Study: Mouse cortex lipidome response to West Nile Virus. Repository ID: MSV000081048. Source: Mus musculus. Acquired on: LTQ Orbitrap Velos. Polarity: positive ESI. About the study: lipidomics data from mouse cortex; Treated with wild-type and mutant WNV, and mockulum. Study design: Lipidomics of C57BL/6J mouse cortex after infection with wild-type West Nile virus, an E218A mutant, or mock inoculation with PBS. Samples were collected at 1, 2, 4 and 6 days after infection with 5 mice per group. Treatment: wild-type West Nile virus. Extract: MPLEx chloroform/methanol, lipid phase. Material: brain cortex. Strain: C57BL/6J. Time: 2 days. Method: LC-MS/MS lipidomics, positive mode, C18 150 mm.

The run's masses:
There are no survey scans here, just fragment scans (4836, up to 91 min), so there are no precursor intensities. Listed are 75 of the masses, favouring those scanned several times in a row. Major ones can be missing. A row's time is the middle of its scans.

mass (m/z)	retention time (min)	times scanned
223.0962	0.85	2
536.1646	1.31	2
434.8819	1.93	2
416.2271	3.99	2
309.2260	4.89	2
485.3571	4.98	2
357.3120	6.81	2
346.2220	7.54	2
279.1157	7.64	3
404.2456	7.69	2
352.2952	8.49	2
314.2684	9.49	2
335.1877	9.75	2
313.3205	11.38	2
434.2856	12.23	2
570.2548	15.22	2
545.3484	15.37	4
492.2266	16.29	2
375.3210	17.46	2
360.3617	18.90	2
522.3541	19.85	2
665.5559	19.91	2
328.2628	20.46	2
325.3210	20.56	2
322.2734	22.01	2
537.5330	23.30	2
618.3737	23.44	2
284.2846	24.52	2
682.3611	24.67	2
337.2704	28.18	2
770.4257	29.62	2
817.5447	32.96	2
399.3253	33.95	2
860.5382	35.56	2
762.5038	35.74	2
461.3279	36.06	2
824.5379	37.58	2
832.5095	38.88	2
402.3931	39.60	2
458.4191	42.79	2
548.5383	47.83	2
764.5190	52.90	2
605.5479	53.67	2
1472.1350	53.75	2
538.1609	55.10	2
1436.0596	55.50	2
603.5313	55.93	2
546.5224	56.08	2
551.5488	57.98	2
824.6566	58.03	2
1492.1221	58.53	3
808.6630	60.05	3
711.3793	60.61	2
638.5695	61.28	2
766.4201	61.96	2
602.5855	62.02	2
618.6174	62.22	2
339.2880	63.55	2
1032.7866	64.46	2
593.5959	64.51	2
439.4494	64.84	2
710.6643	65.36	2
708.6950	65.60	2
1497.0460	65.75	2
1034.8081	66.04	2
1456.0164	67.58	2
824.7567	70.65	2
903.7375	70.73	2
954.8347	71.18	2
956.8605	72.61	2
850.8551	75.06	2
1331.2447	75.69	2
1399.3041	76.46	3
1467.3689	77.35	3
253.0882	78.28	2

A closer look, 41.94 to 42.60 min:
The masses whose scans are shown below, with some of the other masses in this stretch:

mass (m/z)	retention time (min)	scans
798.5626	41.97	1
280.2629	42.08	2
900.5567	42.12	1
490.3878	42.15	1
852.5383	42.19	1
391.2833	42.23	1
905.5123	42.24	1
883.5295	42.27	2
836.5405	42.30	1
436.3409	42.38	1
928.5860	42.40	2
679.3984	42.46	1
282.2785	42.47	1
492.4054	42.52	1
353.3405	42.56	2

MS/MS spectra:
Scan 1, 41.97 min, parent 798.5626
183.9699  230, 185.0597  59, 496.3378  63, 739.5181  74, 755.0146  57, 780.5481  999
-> Best ion formula, uncertain: C44H81NO9P+. A better scan would help confirm this.

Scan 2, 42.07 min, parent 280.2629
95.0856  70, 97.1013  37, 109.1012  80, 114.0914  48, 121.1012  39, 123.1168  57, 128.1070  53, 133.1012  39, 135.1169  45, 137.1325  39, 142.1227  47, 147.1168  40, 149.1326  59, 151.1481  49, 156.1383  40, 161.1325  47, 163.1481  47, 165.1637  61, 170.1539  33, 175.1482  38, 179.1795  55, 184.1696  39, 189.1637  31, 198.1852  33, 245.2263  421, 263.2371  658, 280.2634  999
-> Ion formula C18H34NO+; adduct and structure open. (p = 1.00). Likely class: Fatty Acyls.
Peak formulas, by exact mass:
280.2634 = precursor
263.2371 = C18H31O+ (loss of NH3)
245.2263 = C18H29+ (loss of H2O + NH3)
198.1852 = C12H24NO+ (loss of C6H10)
184.1696 = C11H22NO+ (loss of C7H12)
179.1795 = C13H23+ (loss of C5H11NO)
170.1539 = C10H20NO+ (loss of C8H14)
165.1637 = C12H21+ (loss of C6H13NO)
163.1481 = C12H19+ (loss of C6H15NO)
156.1383 = C9H18NO+ (loss of C9H16)
151.1481 = C11H19+ (loss of C7H15NO)
149.1326 = C11H17+ (loss of C7H17NO)
147.1168 = C11H15+
142.1227 = C8H16NO+ (loss of C10H18)
137.1325 = C10H17+ (loss of C8H17NO)
135.1169 = C10H15+ (loss of C8H19NO)
133.1012 = C10H13+
128.1070 = C7H14NO+ (loss of C11H20)
123.1168 = C9H15+ (loss of C9H19NO)
121.1012 = C9H13+ (loss of C9H21NO)
114.0914 = C6H12NO+ (loss of C12H22)
109.1012 = C8H13+ (loss of C10H21NO)
97.1013 = C7H13+ (loss of C11H21NO)
95.0856 = C7H11+ (loss of C11H23NO)

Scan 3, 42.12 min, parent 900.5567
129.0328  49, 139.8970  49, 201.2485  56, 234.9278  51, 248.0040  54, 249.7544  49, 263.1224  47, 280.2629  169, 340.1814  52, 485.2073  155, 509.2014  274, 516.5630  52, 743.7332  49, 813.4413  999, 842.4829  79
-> Best ion formula, uncertain: C47H83NO13P+. This ion alone may not settle the call.

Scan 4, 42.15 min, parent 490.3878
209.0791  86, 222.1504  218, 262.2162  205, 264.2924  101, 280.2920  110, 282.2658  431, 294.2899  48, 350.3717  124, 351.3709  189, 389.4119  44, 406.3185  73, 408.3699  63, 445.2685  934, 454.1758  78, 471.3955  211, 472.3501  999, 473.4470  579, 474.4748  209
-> Best ion formula, uncertain: C30H52NO4+.

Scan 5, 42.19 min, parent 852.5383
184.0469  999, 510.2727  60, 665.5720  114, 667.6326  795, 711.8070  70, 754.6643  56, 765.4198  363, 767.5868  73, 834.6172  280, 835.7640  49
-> Best ion formula, uncertain: C46H79NO11P+. A better scan would help confirm this.

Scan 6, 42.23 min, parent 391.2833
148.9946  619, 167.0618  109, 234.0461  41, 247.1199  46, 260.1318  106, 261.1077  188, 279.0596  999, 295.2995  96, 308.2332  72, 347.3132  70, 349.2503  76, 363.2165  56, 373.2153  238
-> Best ion formula, uncertain: C24H39O4+. A better scan would help confirm this. Some main peaks are unassigned, so the spectrum may be mixed.

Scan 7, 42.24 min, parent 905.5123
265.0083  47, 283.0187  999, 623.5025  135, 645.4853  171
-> [M+Na]+ of PI 38:6, C47H79O13P. (p = 0.98).
Peak formulas, by exact mass:
283.0187 = C6H13NaO9P+
265.0083 = C6H11NaO8P+

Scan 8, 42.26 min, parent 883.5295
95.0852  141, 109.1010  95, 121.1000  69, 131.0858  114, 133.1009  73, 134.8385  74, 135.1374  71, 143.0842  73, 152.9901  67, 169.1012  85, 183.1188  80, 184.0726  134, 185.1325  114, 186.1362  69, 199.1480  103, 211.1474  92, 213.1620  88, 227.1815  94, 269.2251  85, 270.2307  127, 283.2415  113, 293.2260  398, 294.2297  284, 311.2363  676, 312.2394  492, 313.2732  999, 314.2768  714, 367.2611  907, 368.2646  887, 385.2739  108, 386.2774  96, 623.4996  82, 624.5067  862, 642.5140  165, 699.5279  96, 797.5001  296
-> Appears at about the same time as scan 7, and the two masses fit one molecule, C47H79O13P, as [M+Na]+ there and [M+H]+ here. [M+H]+ of PI 38:6, C47H79O13P. (p = 0.91).
Peak formulas, by exact mass:
642.5140 = C41H71O3P+•
623.4996 = C34H72O7P+
385.2739 = C25H37O3+
313.2732 = C19H37O3+
311.2363 = C22H31O+
293.2260 = C22H29+
283.2415 = C21H31+
269.2251 = C20H29+
211.1474 = C16H19+
199.1480 = C15H19+
185.1325 = C14H17+
169.1012 = C13H13+
133.1009 = C10H13+
131.0858 = C10H11+
109.1010 = C8H13+
95.0852 = C7H11+

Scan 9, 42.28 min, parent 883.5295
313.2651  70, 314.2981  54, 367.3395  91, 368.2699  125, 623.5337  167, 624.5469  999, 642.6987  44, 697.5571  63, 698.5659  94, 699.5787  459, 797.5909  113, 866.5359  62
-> Elutes with scan 7, and the two masses fit one molecule, C47H79O13P, as [M+Na]+ there and [M+H]+ here. Likely the lipid PI 38:6 (C47H79O13P, [M+H]+). A better scan would help confirm this. (p = 0.85).
Peak formulas, by exact mass:
624.5469 = C42H72O3+•

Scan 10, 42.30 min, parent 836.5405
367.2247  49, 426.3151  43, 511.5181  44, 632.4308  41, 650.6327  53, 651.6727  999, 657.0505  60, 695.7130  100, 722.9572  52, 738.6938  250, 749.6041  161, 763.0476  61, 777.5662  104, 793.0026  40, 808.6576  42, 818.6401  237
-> Best ion formula, uncertain: C46H79NO10P+. A better scan would help confirm this. Some main peaks are unassigned, so the spectrum may be mixed.

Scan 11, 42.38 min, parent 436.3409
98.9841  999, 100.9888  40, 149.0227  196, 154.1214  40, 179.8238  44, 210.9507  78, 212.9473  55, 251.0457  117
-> Best ion formula, uncertain: C26H46NO4+. Some main peaks are unassigned, so the spectrum may be mixed.

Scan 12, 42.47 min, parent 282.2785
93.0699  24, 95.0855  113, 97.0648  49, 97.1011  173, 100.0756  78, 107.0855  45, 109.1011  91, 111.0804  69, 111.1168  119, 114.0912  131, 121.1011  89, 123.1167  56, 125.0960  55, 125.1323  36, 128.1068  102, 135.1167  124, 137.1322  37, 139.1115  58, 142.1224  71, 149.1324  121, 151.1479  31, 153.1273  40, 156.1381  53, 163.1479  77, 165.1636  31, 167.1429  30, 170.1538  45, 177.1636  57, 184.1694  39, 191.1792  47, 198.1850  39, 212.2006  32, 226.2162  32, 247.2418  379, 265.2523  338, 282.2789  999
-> Tentatively the lipid FA 18:1 amide (C18H35NO, [M+H]+). (p = 0.53).
Peak formulas, by exact mass:
282.2789 = precursor
265.2523 = C18H33O+ (loss of NH3)
247.2418 = C18H31+ (loss of H2O + NH3)
226.2162 = C14H28NO+ (loss of C4H8)
212.2006 = C13H26NO+ (loss of C5H10)
198.1850 = C12H24NO+ (loss of C6H12)
184.1694 = C11H22NO+ (loss of C7H14)
170.1538 = C10H20NO+ (loss of C8H16)
167.1429 = C11H19O+ (loss of C7H17N)
165.1636 = C12H21+ (loss of C6H15NO)
156.1381 = C9H18NO+ (loss of C9H18)
153.1273 = C10H17O+ (loss of C8H19N)
151.1479 = C11H19+ (loss of C7H17NO)
149.1324 = C11H17+
142.1224 = C8H16NO+ (loss of C10H20)
139.1115 = C9H15O+ (loss of C9H21N)
137.1322 = C10H17+ (loss of C8H19NO)
135.1167 = C10H15+
128.1068 = C7H14NO+ (loss of C11H22)
125.1323 = C9H17+ (loss of C9H19NO)
125.0960 = C8H13O+ (loss of C10H23N)
123.1167 = C9H15+ (loss of C9H21NO)
121.1011 = C9H13+
114.0912 = C6H12NO+ (loss of C12H24)
111.1168 = C8H15+ (loss of C10H21NO)
111.0804 = C7H11O+ (loss of C11H25N)
109.1011 = C8H13+ (loss of C10H23NO)
107.0855 = C8H11+
100.0756 = C5H10NO+ (loss of C13H26)
97.1011 = C7H13+ (loss of C11H23NO)
97.0648 = C6H9O+ (loss of C12H27N)
95.0855 = C7H11+ (loss of C11H25NO)
93.0699 = C7H9+

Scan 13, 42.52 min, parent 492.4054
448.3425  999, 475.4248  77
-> Tentative formulas, best first: C30H54NO4+, score 0.29. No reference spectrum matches.

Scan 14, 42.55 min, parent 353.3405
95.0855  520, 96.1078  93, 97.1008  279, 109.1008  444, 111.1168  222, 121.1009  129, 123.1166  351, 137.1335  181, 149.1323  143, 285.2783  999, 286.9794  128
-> Likely formula C23H44O2 ([M+H]+, ion C23H45O2+). (p = 0.89).
Peak formulas, by exact mass:
285.2783 = C18H37O2+ (loss of C5H8)
149.1323 = C11H17+
123.1166 = C9H15+
121.1009 = C9H13+
111.1168 = C8H15+
109.1008 = C8H13+
97.1008 = C7H13+
95.0855 = C7H11+

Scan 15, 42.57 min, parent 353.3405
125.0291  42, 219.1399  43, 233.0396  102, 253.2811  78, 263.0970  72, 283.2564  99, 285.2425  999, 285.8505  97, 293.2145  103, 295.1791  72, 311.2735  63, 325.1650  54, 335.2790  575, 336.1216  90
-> Ion formula C23H45O2+; adduct and structure open. A better scan would help confirm this. Some main peaks are unassigned, so the spectrum may be mixed.

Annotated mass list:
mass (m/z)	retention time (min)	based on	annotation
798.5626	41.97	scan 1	tentatively C44H81NO9P+
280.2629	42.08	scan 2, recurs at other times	C18H34NO+ (perhaps background, or a peak's tail)
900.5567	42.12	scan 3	tentatively C47H83NO13P+
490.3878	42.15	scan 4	tentatively C30H52NO4+
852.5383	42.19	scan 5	tentatively C46H79NO11P+
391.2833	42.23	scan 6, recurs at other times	tentatively C24H39O4+ (the spectrum may be mixed) (perhaps background, or a peak's tail)
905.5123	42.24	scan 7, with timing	probably [M+Na]+ of the molecule that gives 883.5295 (PI 38:6)
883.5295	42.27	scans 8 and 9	PI 38:6, C47H79O13P [M+H]+
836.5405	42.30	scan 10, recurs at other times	tentatively C46H79NO10P+ (the spectrum may be mixed) (perhaps background, or a peak's tail)
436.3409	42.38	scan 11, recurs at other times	tentatively C26H46NO4+ (the spectrum may be mixed) (perhaps background, or a peak's tail)
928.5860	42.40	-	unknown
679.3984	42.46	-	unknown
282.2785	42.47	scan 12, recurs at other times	tentatively FA 18:1 amide, C18H35NO [M+H]+, usually a lab contaminant (perhaps background, or a peak's tail)
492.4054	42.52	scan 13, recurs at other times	unknown (perhaps background, or a peak's tail)
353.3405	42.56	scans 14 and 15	probably C23H44O2 [M+H]+

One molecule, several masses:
- At 42.27 min, 2 masses probably come from one molecule, PI 38:6 (C47H79O13P): 883.5295 [M+H]+ and 905.5123 [M+Na]+.